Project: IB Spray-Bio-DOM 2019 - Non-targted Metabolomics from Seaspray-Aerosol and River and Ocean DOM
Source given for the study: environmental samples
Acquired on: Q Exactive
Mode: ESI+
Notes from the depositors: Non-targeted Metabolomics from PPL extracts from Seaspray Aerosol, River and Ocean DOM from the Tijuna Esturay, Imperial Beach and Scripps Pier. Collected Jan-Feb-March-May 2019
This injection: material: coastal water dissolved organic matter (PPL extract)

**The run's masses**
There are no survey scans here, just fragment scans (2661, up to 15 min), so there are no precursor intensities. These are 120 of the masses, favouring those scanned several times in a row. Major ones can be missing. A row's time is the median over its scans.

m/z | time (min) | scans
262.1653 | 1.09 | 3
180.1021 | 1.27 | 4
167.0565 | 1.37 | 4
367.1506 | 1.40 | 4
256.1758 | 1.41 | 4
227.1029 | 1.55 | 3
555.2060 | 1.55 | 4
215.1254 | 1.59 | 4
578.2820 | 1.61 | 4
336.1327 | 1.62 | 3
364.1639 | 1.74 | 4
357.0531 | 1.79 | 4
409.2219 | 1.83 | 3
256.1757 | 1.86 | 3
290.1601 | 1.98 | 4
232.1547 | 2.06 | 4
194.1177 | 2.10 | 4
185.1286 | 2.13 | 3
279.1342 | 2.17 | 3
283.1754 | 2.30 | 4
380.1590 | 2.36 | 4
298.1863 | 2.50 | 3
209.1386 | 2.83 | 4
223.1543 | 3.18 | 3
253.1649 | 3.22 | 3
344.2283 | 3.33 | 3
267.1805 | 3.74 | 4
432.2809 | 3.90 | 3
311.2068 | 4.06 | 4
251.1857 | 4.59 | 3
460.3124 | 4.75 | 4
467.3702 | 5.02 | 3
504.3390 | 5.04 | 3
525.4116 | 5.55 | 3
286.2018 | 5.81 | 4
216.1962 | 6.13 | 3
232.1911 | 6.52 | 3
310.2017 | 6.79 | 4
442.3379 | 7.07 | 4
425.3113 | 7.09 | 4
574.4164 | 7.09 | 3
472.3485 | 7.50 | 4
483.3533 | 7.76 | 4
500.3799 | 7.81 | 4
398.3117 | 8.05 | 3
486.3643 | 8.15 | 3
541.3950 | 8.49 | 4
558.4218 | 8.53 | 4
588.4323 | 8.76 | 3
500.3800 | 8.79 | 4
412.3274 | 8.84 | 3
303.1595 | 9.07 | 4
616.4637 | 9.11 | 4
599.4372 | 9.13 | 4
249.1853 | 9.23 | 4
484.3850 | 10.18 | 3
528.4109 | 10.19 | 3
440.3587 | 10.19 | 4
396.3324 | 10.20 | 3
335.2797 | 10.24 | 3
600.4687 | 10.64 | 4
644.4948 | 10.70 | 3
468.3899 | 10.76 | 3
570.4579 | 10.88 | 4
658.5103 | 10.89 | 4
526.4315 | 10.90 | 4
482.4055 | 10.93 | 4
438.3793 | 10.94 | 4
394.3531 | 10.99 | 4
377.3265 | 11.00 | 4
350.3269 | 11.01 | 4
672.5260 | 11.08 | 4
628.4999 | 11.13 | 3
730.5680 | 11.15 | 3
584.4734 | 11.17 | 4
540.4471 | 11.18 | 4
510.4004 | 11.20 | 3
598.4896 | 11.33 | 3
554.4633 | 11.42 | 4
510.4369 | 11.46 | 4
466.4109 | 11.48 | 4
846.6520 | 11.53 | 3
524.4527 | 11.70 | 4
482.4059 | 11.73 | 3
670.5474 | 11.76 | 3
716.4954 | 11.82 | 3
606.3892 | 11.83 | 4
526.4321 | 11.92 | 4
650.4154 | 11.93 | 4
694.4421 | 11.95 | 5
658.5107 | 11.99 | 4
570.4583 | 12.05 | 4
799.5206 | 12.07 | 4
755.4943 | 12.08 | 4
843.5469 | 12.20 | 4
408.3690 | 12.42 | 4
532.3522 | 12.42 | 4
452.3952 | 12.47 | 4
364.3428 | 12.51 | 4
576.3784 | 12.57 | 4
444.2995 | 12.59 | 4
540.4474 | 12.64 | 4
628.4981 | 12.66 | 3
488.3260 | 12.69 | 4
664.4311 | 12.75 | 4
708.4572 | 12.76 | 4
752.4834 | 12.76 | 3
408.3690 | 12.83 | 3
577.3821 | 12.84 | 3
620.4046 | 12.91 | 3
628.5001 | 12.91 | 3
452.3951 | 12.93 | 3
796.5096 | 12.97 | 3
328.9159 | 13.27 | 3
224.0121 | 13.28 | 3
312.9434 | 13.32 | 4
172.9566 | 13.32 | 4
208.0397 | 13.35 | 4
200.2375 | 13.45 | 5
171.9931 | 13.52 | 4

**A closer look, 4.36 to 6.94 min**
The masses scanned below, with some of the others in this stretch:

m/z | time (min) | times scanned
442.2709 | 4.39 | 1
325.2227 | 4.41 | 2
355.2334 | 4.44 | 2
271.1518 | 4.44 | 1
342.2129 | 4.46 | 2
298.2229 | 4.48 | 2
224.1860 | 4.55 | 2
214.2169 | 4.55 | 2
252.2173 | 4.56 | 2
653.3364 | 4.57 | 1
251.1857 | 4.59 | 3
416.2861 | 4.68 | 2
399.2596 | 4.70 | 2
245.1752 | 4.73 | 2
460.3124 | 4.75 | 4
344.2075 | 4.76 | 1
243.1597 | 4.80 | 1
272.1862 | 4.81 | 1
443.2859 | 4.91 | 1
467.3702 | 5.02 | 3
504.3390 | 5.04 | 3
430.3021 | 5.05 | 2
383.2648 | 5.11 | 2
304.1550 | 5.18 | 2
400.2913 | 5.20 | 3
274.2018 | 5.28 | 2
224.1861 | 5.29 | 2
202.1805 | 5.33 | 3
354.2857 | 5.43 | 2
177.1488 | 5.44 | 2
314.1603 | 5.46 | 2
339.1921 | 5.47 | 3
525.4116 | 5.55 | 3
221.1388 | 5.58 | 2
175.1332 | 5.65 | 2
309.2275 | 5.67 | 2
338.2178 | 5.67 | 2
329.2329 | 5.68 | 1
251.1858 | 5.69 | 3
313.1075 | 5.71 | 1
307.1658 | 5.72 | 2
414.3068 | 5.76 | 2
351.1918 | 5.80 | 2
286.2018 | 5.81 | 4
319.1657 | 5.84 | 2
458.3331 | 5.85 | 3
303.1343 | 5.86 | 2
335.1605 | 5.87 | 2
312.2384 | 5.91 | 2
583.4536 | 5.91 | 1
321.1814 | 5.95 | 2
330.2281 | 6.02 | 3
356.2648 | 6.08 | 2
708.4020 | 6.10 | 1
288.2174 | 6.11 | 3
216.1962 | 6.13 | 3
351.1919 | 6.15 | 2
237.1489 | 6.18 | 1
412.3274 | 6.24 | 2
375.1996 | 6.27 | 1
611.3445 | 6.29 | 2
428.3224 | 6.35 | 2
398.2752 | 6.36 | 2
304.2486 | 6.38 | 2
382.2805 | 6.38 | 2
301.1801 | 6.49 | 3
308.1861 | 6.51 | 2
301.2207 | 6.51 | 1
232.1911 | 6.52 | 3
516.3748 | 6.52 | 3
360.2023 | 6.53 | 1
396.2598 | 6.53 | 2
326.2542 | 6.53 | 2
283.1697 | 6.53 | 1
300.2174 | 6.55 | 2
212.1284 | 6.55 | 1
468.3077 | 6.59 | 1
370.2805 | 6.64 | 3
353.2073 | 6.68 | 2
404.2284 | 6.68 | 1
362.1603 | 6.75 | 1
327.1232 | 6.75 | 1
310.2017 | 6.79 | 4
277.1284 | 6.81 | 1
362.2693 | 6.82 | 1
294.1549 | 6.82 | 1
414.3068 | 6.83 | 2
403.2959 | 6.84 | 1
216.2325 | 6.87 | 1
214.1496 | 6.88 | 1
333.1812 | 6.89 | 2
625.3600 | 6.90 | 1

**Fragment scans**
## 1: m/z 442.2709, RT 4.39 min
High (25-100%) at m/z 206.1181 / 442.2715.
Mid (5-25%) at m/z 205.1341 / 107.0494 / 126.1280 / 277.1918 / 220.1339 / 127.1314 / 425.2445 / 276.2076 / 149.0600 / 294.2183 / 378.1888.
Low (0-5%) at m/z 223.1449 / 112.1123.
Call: C25H36N3O4+; most likely C25H35N3O4 as [M+H]+. No structure assigned. (p = 0.93). Likely class: Phenols.
Peaks: 442.2715: C25H36N3O4+ (precursor); 425.2445: C25H33N2O4+ (NH3 lost); 294.2183: C16H28N3O2+; 277.1918: C16H25N2O2+; 276.2076: C16H26N3O+; 220.1339: C13H18NO2+; 206.1181: C12H16NO2+; 205.1341: C12H17N2O+; 149.0600: C9H9O2+; 126.1280: C8H16N+; 107.0494: C7H7O+
Structure candidates for C25H35N3O4 [M+H]+, most likely first: 0.16 NCCCCN(CCCNC(=O)CCc1ccc(O)cc1)C(=O)CCc1ccc(O)cc1 (in silico); 0.06 O=C(CCc1ccc(O)cc1)NCCCCNCCCNC(=O)CCc1ccc(O)cc1 (in silico); 0.78 something else

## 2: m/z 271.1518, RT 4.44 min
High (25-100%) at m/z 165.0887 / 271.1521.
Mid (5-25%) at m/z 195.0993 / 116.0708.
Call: C12H24NaO5+; most likely C12H24O5 as [M+Na]+. No structure assigned. Another ion of the same compound would help confirm this. (p = 0.90).
Peaks: 271.1521: C12H24NaO5+ (precursor); 195.0993: C9H16NaO3+ (C3H8O2 lost); 165.0887: C8H14NaO2+

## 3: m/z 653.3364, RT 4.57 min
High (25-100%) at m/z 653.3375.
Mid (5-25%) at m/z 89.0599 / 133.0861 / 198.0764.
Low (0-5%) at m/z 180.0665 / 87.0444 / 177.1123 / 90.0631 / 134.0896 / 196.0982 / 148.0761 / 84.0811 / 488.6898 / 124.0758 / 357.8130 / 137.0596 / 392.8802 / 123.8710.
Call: C28H54NaO15+; most likely C28H54O15 as [M+Na]+. No structure assigned. Another ion of the same compound would help confirm this. (p = 0.90).
Peaks: 653.3375: C28H54NaO15+ (precursor); 177.1123: C8H17O4+; 137.0596: C8H9O2+; 89.0599: C4H9O2+; 87.0444: C4H7O2+

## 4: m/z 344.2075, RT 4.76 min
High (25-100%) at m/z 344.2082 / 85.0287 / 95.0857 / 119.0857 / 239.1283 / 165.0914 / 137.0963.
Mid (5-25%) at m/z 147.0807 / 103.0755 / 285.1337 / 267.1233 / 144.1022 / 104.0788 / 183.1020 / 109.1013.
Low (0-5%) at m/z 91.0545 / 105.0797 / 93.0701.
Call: [M+H]+ of CAR 10:2;O2, C17H29NO6 (rule-based lipid annotation).
Peaks: 344.2082: C17H30NO6+ (precursor); 285.1337: C14H21O6+ (C3H9N lost); 267.1233: C14H19O5+; 239.1283: C13H19O4+; 183.1020: C10H15O3+; 165.0914: C10H13O2+; 147.0807: C10H11O+; 144.1022: C7H14NO2+; 137.0963: C9H13O+; 119.0857: C9H11+; 109.1013: C8H13+; 103.0755: C5H11O2+; 95.0857: C7H11+; 93.0701: C7H9+; 91.0545: C7H7+; 85.0287: C4H5O2+

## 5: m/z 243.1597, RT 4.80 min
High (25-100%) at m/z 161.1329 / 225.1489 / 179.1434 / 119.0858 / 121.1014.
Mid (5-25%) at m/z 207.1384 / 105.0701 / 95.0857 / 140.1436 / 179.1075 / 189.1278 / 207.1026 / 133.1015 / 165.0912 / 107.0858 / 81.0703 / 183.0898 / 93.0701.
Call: Level 3: related to the [M+H]+ ion of Dodecanedioic acid, O=C(O)CCCCCCCCCCC(=O)O, with +C (+12.0000 Da). Formula C13H22O4, [M+H]+. The link is tentative.
Peaks: 225.1489: C13H21O3+ (H2O lost); 207.1384: C13H19O2+ (2 H2O lost); 189.1278: C13H17O+ (3 H2O lost); 179.1434: C12H19O+ (CH2O2 + H2O lost); 161.1329: C12H17+; 121.1014: C9H13+; 119.0858: C9H11+; 107.0858: C8H11+; 105.0701: C8H9+; 95.0857: C7H11+; 93.0701: C7H9+; 81.0703: C6H9+

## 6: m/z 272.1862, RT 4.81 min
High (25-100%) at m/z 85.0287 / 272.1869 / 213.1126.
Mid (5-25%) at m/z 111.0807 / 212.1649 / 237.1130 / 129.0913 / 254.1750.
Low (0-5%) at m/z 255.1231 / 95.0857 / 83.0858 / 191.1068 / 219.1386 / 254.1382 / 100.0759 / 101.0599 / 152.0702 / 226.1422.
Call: acylcarnitine; CAR 7:1; C14H25NO4; [M+H]+.
Peaks: 272.1869: C14H26NO4+ (precursor); 254.1750: C14H24NO3+ (H2O lost); 219.1386: C14H19O2+ (2 H2O + NH3 lost); 213.1126: C11H17O4+ (C3H9N lost); 212.1649: C12H22NO2+ (C2H4O2 lost); 191.1068: C12H15O2+; 129.0913: C7H13O2+; 111.0807: C7H11O+; 101.0599: C5H9O2+; 100.0759: C5H10NO+; 95.0857: C7H11+; 85.0287: C4H5O2+; 83.0858: C6H11+

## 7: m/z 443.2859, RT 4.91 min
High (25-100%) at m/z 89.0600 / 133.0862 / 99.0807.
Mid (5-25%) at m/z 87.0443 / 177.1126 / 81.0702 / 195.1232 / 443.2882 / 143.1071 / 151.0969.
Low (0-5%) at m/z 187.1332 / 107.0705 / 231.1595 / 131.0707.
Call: C20H43O10+; most likely C20H42O10 as [M+H]+. No structure assigned. (p = 0.97).
Peaks: 443.2882: C20H43O10+ (precursor); 231.1595: C12H23O4+; 195.1232: C8H19O5+; 187.1332: C10H19O3+; 177.1126: C8H17O4+; 151.0969: C6H15O4+; 143.1071: C8H15O2+; 107.0705: C4H11O3+; 99.0807: C6H11O+; 89.0600: C4H9O2+; 87.0443: C4H7O2+; 81.0702: C6H9+
Structure candidates for C20H42O10 [M+H]+, most likely first: 0.08 CCC(CO)(COCCOCCOCCO)COCCOCCOCCOCCO (in silico); 0.07 CCC(COCCOCCO)(COCCOCCO)COCCOCCOCCO; 0.04 CCC(O)COCCOCCOCCOCCOCCOCCOCCOCCO; 0.03 OCCOCCOCCOCCOCCCCC(O)COCCOCCOCCO (in silico); 0.78 something else

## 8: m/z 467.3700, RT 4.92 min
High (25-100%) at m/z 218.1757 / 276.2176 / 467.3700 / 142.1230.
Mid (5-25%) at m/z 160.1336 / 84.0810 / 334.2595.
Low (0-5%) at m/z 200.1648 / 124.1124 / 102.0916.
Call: Ion formula probably C23H51N2O7+. (p = 0.66).
Peaks: 467.3700: C23H51N2O7+ (precursor); 334.2595: C17H36NO5+; 276.2176: C14H30NO4+; 218.1757: C11H24NO3+; 160.1336: C8H18NO2+; 142.1230: C8H16NO+; 84.0810: C5H10N+

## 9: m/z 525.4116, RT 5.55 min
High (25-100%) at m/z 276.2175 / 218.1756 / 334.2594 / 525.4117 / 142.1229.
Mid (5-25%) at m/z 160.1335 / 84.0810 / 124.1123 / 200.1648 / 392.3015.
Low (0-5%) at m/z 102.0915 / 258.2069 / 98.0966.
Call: C26H57N2O8+; most likely C26H56N2O8 as [M+H]+. No structure assigned. (p = 0.80).
Peaks: 525.4117: C26H57N2O8+ (precursor); 392.3015: C20H42NO6+; 334.2594: C17H36NO5+; 276.2175: C14H30NO4+; 258.2069: C14H28NO3+; 218.1756: C11H24NO3+; 200.1648: C11H22NO2+; 160.1335: C8H18NO2+; 142.1229: C8H16NO+; 124.1123: C8H14N+; 102.0915: C5H12NO+; 98.0966: C6H12N+; 84.0810: C5H10N+
Structure candidates for C26H56N2O8 [M+H]+, most likely first: 0.48 CC(O)COC(C)CN(CCN(CC(C)OCC(C)O)CC(C)OCC(C)O)CC(C)OCC(C)O; 0.04 CC(CO)OCC(C)N(CCN(CC(C)OC(C)CO)C(C)COC(C)CO)CC(C)OC(C)CO; 0.48 something else

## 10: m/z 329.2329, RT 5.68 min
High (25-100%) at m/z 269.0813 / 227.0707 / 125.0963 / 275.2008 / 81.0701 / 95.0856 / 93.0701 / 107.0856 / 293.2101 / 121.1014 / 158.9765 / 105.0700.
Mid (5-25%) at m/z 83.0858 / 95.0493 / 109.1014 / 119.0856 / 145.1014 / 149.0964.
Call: Composition C18H33O5+; not identified further. (p = 1.00).
Peaks: 275.2008: C18H27O2+ (3 H2O lost); 149.0964: C10H13O+; 145.1014: C11H13+; 125.0963: C8H13O+; 121.1014: C9H13+; 119.0856: C9H11+; 109.1014: C8H13+; 107.0856: C8H11+; 105.0700: C8H9+; 95.0856: C7H11+; 95.0493: C6H7O+; 93.0701: C7H9+; 83.0858: C6H11+; 81.0701: C6H9+

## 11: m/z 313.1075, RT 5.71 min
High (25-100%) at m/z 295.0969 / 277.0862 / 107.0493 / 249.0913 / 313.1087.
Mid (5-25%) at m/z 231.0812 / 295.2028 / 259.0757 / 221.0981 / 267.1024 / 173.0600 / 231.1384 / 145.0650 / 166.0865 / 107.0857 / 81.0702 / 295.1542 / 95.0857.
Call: Composition C18H17O5+; not identified further. This scan alone may not settle the call. (p = 0.98).
Peaks: 313.1087: C18H17O5+ (precursor); 295.0969: C18H15O4+ (H2O lost); 277.0862: C18H13O3+ (2 H2O lost); 267.1024: C17H15O3+ (CH2O2 lost); 259.0757: C18H11O2+ (3 H2O lost); 249.0913: C17H13O2+ (CH2O2 + H2O lost); 231.0812: C17H11O+; 173.0600: C11H9O2+; 145.0650: C10H9O+; 107.0857: C8H11+; 107.0493: C7H7O+; 95.0857: C7H11+; 81.0702: C6H9+

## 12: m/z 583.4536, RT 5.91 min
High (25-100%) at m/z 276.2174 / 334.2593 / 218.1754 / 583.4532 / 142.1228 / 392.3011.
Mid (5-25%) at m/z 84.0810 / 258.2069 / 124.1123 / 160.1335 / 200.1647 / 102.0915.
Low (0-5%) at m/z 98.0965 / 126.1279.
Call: Fragments with one fitting formula: 160.1335 C8H18NO2+, 142.1228 C8H16NO+, 124.1123 C8H14N+, 102.0915 C5H12NO+, 84.0810 C5H10N+. Ranked ion formulas (unconfirmed): C29H63N2O9+ 0.12.

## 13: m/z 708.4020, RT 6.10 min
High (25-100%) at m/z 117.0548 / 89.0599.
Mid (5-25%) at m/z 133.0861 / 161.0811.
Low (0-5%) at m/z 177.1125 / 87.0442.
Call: [M+NH4]+ of C30H58O17; a weak lead is COC(=O)COCCOCCOCCOCCOCCOCCOCCOCCOCCOCCOCCOCCOCC(=O)OC or something close to it. (p = 0.52). Likely class: Carboxylic acids and derivatives.
Peaks: 177.1125: C8H17O4+; 161.0811: C7H13O4+; 117.0548: C5H9O3+; 89.0599: C4H9O2+; 87.0442: C4H7O2+
Structure candidates for C30H58O17 [M+NH4]+, most likely first: 0.41 COC(=O)COCCOCCOCCOCCOCCOCCOCCOCCOCCOCCOCCOCCOCC(=O)OC; 0.30 O=C(O)CCOCCOCCOCCOCCOCCOCCOCCOCCOCCOCCOCCOCCOCCC(=O)O; 0.29 something else

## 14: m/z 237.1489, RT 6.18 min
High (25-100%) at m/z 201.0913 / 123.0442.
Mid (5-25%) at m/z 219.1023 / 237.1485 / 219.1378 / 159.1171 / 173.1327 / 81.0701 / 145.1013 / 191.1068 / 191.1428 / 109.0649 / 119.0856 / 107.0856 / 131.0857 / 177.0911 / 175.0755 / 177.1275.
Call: Composition C14H21O3+; not identified further. (p = 0.99).
Peaks: 237.1485: C14H21O3+ (precursor); 219.1378: C14H19O2+ (H2O lost); 191.1428: C13H19O+ (CH2O2 lost); 191.1068: C12H15O2+ (C2H6O lost); 177.1275: C12H17O+ (C2H4O2 lost); 177.0911: C11H13O2+ (C3H8O lost); 175.0755: C11H11O2+; 173.1327: C13H17+ (CH2O2 + H2O lost); 159.1171: C12H15+ (C2H6O3 lost); 145.1013: C11H13+ (C3H8O3 lost); 131.0857: C10H11+; 123.0442: C7H7O2+; 119.0856: C9H11+; 109.0649: C7H9O+; 107.0856: C8H11+; 81.0701: C6H9+
Structure candidates for C14H20O3 [M+H]+, most likely first: 0.19 1-(3,4-dihydroxyphenyl)octan-3-one, CCCCCC(=O)CCc1ccc(O)c(O)c1; 0.81 something else

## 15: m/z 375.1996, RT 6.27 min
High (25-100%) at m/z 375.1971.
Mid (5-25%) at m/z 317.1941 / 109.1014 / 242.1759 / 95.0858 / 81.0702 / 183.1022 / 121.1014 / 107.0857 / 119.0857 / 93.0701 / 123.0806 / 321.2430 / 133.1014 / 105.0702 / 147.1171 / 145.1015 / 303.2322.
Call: Fragments with one fitting formula: 147.1171 C11H15+, 145.1015 C11H13+, 123.0806 C8H11O+, 121.1014 C9H13+, 119.0857 C9H11+, 109.1014 C8H13+, 107.0857 C8H11+, 105.0702 C8H9+, 95.0858 C7H11+, 93.0701 C7H9+, 81.0702 C6H9+.

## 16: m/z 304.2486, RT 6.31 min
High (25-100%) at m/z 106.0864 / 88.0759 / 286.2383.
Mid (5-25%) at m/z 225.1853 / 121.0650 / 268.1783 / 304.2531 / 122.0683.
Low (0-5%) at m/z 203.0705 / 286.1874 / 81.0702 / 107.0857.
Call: C16H34NO4+; most likely C16H33NO4 as [M+H]+. No structure assigned. (p = 0.96). Likely class: Fatty Acyls.
Peaks: 286.2383: C16H32NO3+ (H2O lost); 225.1853: C14H25O2+; 121.0650: C8H9O+; 106.0864: C4H12NO2+; 88.0759: C4H10NO+
Structure candidates for C16H33NO4 [M+H]+, most likely first: 0.11 O=C(CCCCCCCCCCCO)N(CCO)CCO (in silico); 0.03 O=C(CCCCCCCCCCCO)OCCNCCO (in silico); 0.86 something else

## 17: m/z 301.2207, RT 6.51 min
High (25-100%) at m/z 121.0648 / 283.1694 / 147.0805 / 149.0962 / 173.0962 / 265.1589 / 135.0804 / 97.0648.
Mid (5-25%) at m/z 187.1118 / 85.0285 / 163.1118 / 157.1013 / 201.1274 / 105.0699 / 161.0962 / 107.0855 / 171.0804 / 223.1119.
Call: Ion formula probably C16H30NO4+. What was isolated is the M+1 isotope of that ion. (p = 0.86)

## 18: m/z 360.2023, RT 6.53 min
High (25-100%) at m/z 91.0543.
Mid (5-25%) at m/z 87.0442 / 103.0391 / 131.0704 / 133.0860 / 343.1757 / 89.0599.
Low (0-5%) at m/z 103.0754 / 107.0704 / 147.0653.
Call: C17H30NO7+; most likely C17H26O7 as [M+NH4]+. No structure assigned. (p = 0.99). Likely class: Benzene and substituted derivatives.
Peaks: 343.1757: C17H27O7+ (NH3 lost); 131.0704: C6H11O3+; 103.0754: C5H11O2+; 103.0391: C4H7O3+; 91.0543: C7H7+; 89.0599: C4H9O2+; 87.0442: C4H7O2+
Structure candidates for C17H26O7 [M+NH4]+, most likely first: 0.11 O=C(COCCOCCOCCOCCO)OCc1ccccc1; 0.08 O=C(O)COCCOCCOCCOCCOCc1ccccc1; 0.81 something else

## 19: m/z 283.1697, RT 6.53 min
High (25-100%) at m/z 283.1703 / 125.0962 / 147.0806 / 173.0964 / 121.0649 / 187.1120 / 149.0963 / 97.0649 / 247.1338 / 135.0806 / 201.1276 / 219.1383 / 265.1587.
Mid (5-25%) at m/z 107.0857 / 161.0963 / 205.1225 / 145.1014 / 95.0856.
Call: Composition C19H23O2+; not identified further. (p = 1.00).
Peaks: 283.1703: C19H23O2+ (precursor); 265.1587: C19H21O+ (H2O lost); 219.1383: C14H19O2+ (C5H4 lost); 205.1225: C13H17O2+ (C6H6 lost); 201.1276: C14H17O+ (C5H6O lost); 187.1120: C13H15O+ (C6H8O lost); 173.0964: C12H13O+; 161.0963: C11H13O+; 149.0963: C10H13O+; 147.0806: C10H11O+; 145.1014: C11H13+; 135.0806: C9H11O+; 125.0962: C8H13O+; 121.0649: C8H9O+; 107.0857: C8H11+; 97.0649: C6H9O+; 95.0856: C7H11+

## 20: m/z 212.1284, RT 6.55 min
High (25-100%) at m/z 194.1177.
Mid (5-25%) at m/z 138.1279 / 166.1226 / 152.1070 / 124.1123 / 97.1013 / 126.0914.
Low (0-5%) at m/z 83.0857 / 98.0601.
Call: C11H18NO3+; most likely C11H17NO3 as [M+H]+. No structure assigned. (p = 0.85).
Peaks: 194.1177: C11H16NO2+ (H2O lost); 166.1226: C10H16NO+ (CH2O2 lost); 152.1070: C9H14NO+ (C2H4O2 lost); 138.1279: C9H16N+ (C2H2O3 lost); 126.0914: C7H12NO+ (C4H6O2 lost); 124.1123: C8H14N+ (C3H4O3 lost); 97.1013: C7H13+; 83.0857: C6H11+

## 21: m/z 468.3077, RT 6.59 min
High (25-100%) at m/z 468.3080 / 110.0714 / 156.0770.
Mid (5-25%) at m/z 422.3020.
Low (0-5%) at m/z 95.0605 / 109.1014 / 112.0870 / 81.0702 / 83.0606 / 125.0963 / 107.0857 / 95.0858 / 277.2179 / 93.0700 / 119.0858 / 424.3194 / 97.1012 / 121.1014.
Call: C24H42N3O6+; most likely C24H41N3O6 as [M+H]+. No structure assigned. (p = 0.92).
Peaks: 468.3080: C24H42N3O6+ (precursor); 422.3020: C23H40N3O4+ (CH2O2 lost); 156.0770: C6H10N3O2+; 125.0963: C8H13O+; 119.0858: C9H11+; 112.0870: C5H10N3+; 110.0714: C5H8N3+; 109.1014: C8H13+; 107.0857: C8H11+; 95.0858: C7H11+; 95.0605: C5H7N2+; 93.0700: C7H9+; 83.0606: C4H7N2+; 81.0702: C6H9+

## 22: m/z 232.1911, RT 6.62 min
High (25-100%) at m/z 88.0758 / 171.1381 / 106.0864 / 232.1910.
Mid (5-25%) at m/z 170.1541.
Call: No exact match. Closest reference: Lauryl diethanolamide, CCCCCCCCCCCC(=O)N(CCO)CCO ([M+H]+ 288.2533), shifted by -56.0626 (-C4H8). That gives C12H25NO3 ([M+H]+). Most simply C4H8 fewer (shorter chain), position undetermined. The link is tentative.
Peaks: 232.1910: C12H26NO3+ (precursor); 171.1381: C10H19O2+ (C2H7NO lost); 170.1541: C10H20NO+ (C2H6O2 lost); 106.0864: C4H12NO2+; 88.0758: C4H10NO+

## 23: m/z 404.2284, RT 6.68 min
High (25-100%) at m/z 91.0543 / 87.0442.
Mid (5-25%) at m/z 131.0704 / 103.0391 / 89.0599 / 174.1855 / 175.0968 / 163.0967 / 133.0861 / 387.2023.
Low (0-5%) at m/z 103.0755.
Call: C19H34NO8+; most likely C19H30O8 as [M+NH4]+. No structure assigned. (p = 0.79).
Peaks: 387.2023: C19H31O8+ (NH3 lost); 175.0968: C8H15O4+; 174.1855: C10H24NO+; 163.0967: C7H15O4+; 131.0704: C6H11O3+; 103.0391: C4H7O3+; 91.0543: C7H7+; 89.0599: C4H9O2+; 87.0442: C4H7O2+
Structure candidates for C19H30O8 [M+NH4]+, most likely first: 0.34 O=C(COCCOCCOCCOCCOCCO)OCc1ccccc1; 0.28 O=C(O)COCCOCCOCCOCCOCCOCc1ccccc1; 0.38 something else

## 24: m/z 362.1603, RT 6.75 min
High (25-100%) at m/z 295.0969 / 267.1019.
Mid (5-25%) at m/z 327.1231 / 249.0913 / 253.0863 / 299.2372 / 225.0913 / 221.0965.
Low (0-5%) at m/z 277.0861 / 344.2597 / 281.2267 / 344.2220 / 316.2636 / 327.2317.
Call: C19H24NO6+; most likely C19H20O6 as [M+NH4]+. No structure assigned. (p = 0.97).
Peaks: 327.1231: C19H19O5+ (H2O + NH3 lost); 295.0969: C18H15O4+; 277.0861: C18H13O3+; 267.1019: C17H15O3+; 253.0863: C16H13O3+; 249.0913: C17H13O2+; 225.0913: C15H13O2+; 221.0965: C16H13O+

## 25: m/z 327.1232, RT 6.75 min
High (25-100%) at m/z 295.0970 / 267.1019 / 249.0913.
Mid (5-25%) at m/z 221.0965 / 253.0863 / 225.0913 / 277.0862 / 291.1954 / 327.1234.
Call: Elutes with scan 24, and together they fit one molecule, C19H20O6, as [M+NH4]+ there and [M+H-H2O]+ here. The ion is then C19H19O5+.
Peaks: 327.1234: C19H19O5+ (precursor); 295.0970: C18H15O4+ (CH4O lost); 277.0862: C18H13O3+; 267.1019: C17H15O3+ (C2H4O2 lost); 253.0863: C16H13O3+ (C3H6O2 lost); 249.0913: C17H13O2+ (C2H6O3 lost); 225.0913: C15H13O2+; 221.0965: C16H13O+

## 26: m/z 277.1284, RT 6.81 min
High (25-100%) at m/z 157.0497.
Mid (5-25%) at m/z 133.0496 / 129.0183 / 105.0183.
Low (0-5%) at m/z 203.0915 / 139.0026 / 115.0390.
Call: Level 2: Triethyl citrate | C12H20O7 | [M+H]+ | CCOC(=O)CC(O)(CC(=O)OCC)C(=O)OCC.
Peaks: 203.0915: C9H15O5+ (C3H6O2 lost); 157.0497: C7H9O4+; 133.0496: C5H9O4+; 129.0183: C5H5O4+; 115.0390: C5H7O3+; 105.0183: C3H5O4+

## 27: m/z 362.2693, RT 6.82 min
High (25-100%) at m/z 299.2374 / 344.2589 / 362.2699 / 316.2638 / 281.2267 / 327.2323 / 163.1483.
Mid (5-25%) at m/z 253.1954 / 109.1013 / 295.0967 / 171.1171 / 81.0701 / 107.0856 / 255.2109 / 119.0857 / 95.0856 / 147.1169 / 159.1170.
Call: Composition C22H36NO3+; not identified further. (p = 0.99).
Peaks: 362.2699: C22H36NO3+ (precursor); 344.2589: C22H34NO2+ (H2O lost); 327.2323: C22H31O2+ (H2O + NH3 lost); 316.2638: C21H34NO+ (CH2O2 lost); 299.2374: C21H31O+ (CH5NO2 lost); 281.2267: C21H29+; 255.2109: C19H27+; 253.1954: C19H25+; 171.1171: C13H15+; 163.1483: C12H19+; 159.1170: C12H15+; 147.1169: C11H15+; 119.0857: C9H11+; 109.1013: C8H13+; 107.0856: C8H11+; 95.0856: C7H11+; 81.0701: C6H9+

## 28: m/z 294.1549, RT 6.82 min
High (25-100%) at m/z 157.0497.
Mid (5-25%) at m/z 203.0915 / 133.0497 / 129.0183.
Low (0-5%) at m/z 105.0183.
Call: Elutes with scan 26, and together they fit one molecule, C12H20O7, as [M+H]+ there and [M+NH4]+ here. Neutral formula C12H20O7 ([M+NH4]+); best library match Triethyl citrate, SMILES O=C(CC(O)(CC(=O)OCC)C(=O)OCC)OCC.
Peaks: 203.0915: C9H15O5+ (C3H9NO2 lost); 157.0497: C7H9O4+; 133.0497: C5H9O4+; 129.0183: C5H5O4+; 105.0183: C3H5O4+

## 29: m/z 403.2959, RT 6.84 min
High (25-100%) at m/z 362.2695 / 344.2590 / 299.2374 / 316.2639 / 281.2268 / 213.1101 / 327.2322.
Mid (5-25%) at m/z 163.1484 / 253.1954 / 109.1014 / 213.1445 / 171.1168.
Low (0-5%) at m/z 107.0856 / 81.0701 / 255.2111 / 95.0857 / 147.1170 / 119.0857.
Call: Ion formula probably C24H39N2O3+. (p = 0.77).
Peaks: 362.2695: C22H36NO3+ (C2H3N lost); 344.2590: C22H34NO2+ (C2H5NO lost); 327.2322: C22H31O2+ (C2H8N2O lost); 316.2639: C21H34NO+ (C3H5NO2 lost); 299.2374: C21H31O+; 281.2268: C21H29+; 255.2111: C19H27+; 253.1954: C19H25+; 171.1168: C13H15+; 163.1484: C12H19+; 147.1170: C11H15+; 109.1014: C8H13+; 107.0856: C8H11+; 95.0857: C7H11+; 81.0701: C6H9+

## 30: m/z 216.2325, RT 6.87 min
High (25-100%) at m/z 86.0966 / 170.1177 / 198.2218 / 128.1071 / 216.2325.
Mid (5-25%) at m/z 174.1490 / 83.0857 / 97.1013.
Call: C13H30NO+; most likely C13H29NO as [M+H]+. No structure assigned. (p = 0.88).
Peaks: 216.2325: C13H30NO+ (precursor); 198.2218: C13H28N+ (H2O lost); 97.1013: C7H13+; 86.0966: C5H12N+; 83.0857: C6H11+

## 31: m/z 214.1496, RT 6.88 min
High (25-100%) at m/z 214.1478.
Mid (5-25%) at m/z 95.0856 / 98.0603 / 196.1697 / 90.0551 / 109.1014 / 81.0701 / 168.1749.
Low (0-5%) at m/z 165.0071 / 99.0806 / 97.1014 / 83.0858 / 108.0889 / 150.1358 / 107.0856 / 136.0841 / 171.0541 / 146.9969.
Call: Fragments with one fitting formula: 168.1749 C11H22N+.

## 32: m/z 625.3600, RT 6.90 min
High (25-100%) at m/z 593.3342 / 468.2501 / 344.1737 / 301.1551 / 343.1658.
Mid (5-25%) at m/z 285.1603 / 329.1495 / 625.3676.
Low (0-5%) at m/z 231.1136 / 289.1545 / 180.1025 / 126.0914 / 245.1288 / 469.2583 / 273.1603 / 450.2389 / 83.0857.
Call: C34H49N4O7+; most likely C34H48N4O7 as [M+H]+. No structure assigned. (p = 0.97). Likely class: Tetrapyrroles and derivatives.
Peaks: 625.3676: C34H49N4O7+ (precursor); 593.3342: C33H45N4O6+ (CH4O lost); 468.2501: C26H34N3O5+; 344.1737: C19H24N2O4+•; 343.1658: C19H23N2O4+; 329.1495: C18H21N2O4+; 301.1551: C17H21N2O3+; 289.1545: C16H21N2O3+; 285.1603: C17H21N2O2+; 245.1288: C14H17N2O2+; 231.1136: C13H15N2O2+; 180.1025: C10H14NO2+; 126.0914: C7H12NO+

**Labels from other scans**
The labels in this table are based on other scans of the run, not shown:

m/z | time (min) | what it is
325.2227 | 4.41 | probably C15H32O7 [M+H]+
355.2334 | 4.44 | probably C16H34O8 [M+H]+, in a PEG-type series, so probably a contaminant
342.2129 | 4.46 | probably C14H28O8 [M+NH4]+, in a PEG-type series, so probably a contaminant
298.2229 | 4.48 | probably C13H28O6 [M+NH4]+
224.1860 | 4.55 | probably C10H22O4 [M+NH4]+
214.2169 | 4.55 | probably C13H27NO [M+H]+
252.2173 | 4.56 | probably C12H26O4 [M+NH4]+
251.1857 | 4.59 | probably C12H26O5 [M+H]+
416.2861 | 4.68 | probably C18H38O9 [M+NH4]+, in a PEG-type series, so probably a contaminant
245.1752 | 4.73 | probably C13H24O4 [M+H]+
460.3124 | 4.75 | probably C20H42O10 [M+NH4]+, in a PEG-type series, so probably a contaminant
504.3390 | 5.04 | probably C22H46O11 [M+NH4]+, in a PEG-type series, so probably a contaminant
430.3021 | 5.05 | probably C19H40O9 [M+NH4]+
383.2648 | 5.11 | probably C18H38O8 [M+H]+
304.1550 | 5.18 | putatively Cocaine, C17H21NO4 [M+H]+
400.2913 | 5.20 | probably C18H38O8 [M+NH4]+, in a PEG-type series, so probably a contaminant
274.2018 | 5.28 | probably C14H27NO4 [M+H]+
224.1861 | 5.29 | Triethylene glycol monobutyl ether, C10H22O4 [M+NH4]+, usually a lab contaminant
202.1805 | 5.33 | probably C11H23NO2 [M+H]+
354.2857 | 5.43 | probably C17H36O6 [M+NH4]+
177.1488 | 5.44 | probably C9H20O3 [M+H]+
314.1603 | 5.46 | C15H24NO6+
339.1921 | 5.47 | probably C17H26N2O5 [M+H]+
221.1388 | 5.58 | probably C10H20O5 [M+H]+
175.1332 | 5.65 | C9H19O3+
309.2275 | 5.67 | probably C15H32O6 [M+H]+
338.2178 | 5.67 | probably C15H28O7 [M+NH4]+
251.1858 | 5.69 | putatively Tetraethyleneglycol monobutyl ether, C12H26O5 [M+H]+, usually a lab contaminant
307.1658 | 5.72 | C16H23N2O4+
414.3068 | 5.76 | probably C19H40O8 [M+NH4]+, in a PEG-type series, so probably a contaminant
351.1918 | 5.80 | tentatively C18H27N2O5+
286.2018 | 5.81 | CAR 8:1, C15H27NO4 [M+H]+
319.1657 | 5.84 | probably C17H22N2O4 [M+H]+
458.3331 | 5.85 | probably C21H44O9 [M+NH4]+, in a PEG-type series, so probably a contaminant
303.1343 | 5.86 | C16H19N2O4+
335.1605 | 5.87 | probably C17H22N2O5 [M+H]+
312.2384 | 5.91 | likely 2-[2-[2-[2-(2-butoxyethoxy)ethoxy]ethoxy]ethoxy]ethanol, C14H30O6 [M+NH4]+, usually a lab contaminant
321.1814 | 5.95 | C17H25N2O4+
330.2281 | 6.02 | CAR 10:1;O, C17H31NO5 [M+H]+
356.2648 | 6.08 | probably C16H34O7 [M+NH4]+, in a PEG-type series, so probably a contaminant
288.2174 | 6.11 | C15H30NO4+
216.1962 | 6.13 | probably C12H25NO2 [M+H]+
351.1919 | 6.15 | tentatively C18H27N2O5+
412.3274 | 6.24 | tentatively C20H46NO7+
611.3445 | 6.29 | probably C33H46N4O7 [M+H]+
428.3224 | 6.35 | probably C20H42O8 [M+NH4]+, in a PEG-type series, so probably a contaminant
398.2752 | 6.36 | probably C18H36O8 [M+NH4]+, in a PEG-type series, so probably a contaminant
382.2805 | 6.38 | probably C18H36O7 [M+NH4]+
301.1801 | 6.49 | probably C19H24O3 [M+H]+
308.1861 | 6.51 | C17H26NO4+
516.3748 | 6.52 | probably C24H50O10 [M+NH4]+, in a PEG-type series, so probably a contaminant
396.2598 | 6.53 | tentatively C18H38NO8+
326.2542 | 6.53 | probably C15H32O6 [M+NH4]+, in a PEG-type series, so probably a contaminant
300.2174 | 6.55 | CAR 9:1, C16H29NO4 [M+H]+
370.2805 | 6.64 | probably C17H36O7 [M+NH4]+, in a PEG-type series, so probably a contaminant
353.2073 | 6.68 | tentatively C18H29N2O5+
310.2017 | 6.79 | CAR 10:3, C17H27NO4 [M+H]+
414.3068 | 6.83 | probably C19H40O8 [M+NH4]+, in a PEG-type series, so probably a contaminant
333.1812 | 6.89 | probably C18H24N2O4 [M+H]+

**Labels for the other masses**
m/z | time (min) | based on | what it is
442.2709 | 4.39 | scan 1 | probably C25H35N3O4 [M+H]+
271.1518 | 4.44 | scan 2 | probably C12H24O5 [M+Na]+
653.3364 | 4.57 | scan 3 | probably C28H54O15 [M+Na]+
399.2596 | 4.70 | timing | probably [M+H]+ of the molecule that gives 416.2861 (C18H38O9), in a PEG-type series, so probably a contaminant
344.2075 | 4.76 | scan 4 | CAR 10:2;O2, C17H29NO6 [M+H]+
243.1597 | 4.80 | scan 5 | probably C13H22O4 [M+H]+
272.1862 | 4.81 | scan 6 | CAR 7:1, C14H25NO4 [M+H]+
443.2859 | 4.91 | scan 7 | probably C20H42O10 [M+H]+, in a PEG-type series, so probably a contaminant
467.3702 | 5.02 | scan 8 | tentatively C23H51N2O7+
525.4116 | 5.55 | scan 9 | probably C26H56N2O8 [M+H]+
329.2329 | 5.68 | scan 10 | C18H33O5+
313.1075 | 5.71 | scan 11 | probably C18H17O5+
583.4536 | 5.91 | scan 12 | not assigned
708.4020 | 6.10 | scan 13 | tentatively COC(=O)COCCOCCOCCOCCOCCOCCOCCOCCOCCOCCOCCOCCOCC(=O)OC or an isomer, C30H58O17 [M+NH4]+, usually a lab contaminant
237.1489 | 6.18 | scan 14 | C14H21O3+
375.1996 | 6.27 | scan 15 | not assigned
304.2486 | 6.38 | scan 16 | probably C16H33NO4 [M+H]+
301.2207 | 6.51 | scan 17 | perhaps an isotope peak of C16H30NO4+
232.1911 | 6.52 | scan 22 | probably C12H25NO3 [M+H]+
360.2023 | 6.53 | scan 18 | probably C17H26O7 [M+NH4]+
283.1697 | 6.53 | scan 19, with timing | probably [M+H-H2O]+ of the molecule that gives 301.1801 (C19H24O3)
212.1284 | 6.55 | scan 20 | probably C11H17NO3 [M+H]+
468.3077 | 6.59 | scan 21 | probably C24H41N3O6 [M+H]+
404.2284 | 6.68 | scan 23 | probably C19H30O8 [M+NH4]+
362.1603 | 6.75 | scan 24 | probably C19H20O6 [M+NH4]+
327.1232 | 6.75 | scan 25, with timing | probably [M+H-H2O]+ of the molecule that gives 362.1603 (C19H20O6)
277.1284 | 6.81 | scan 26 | putatively Triethyl citrate, C12H20O7 [M+H]+, usually a lab contaminant
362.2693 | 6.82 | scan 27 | C22H36NO3+
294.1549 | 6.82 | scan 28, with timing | probably [M+NH4]+ of the molecule that gives 277.1284 (putatively Triethyl citrate), usually a lab contaminant
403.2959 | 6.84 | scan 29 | tentatively C24H39N2O3+
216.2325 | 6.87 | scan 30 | probably C13H29NO [M+H]+
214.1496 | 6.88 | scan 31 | not assigned
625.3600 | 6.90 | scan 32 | probably C34H48N4O7 [M+H]+

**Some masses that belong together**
- At 4.68 min, 2 masses probably come from one molecule, C18H38O9, in a PEG-type series, so probably a contaminant: 416.2861 [M+NH4]+ and 399.2596 [M+H]+.
- At 6.49 min, 2 masses probably come from one molecule, C19H24O3: 301.1801 [M+H]+ and 283.1697 [M+H-H2O]+.
- At 6.75 min, 2 masses probably come from one molecule, C19H20O6: 362.1603 [M+NH4]+ and 327.1232 [M+H-H2O]+.
- At 6.81 min, 2 masses probably come from one molecule, putatively Triethyl citrate (C12H20O7), usually a lab contaminant: 277.1284 [M+H]+ and 294.1549 [M+NH4]+.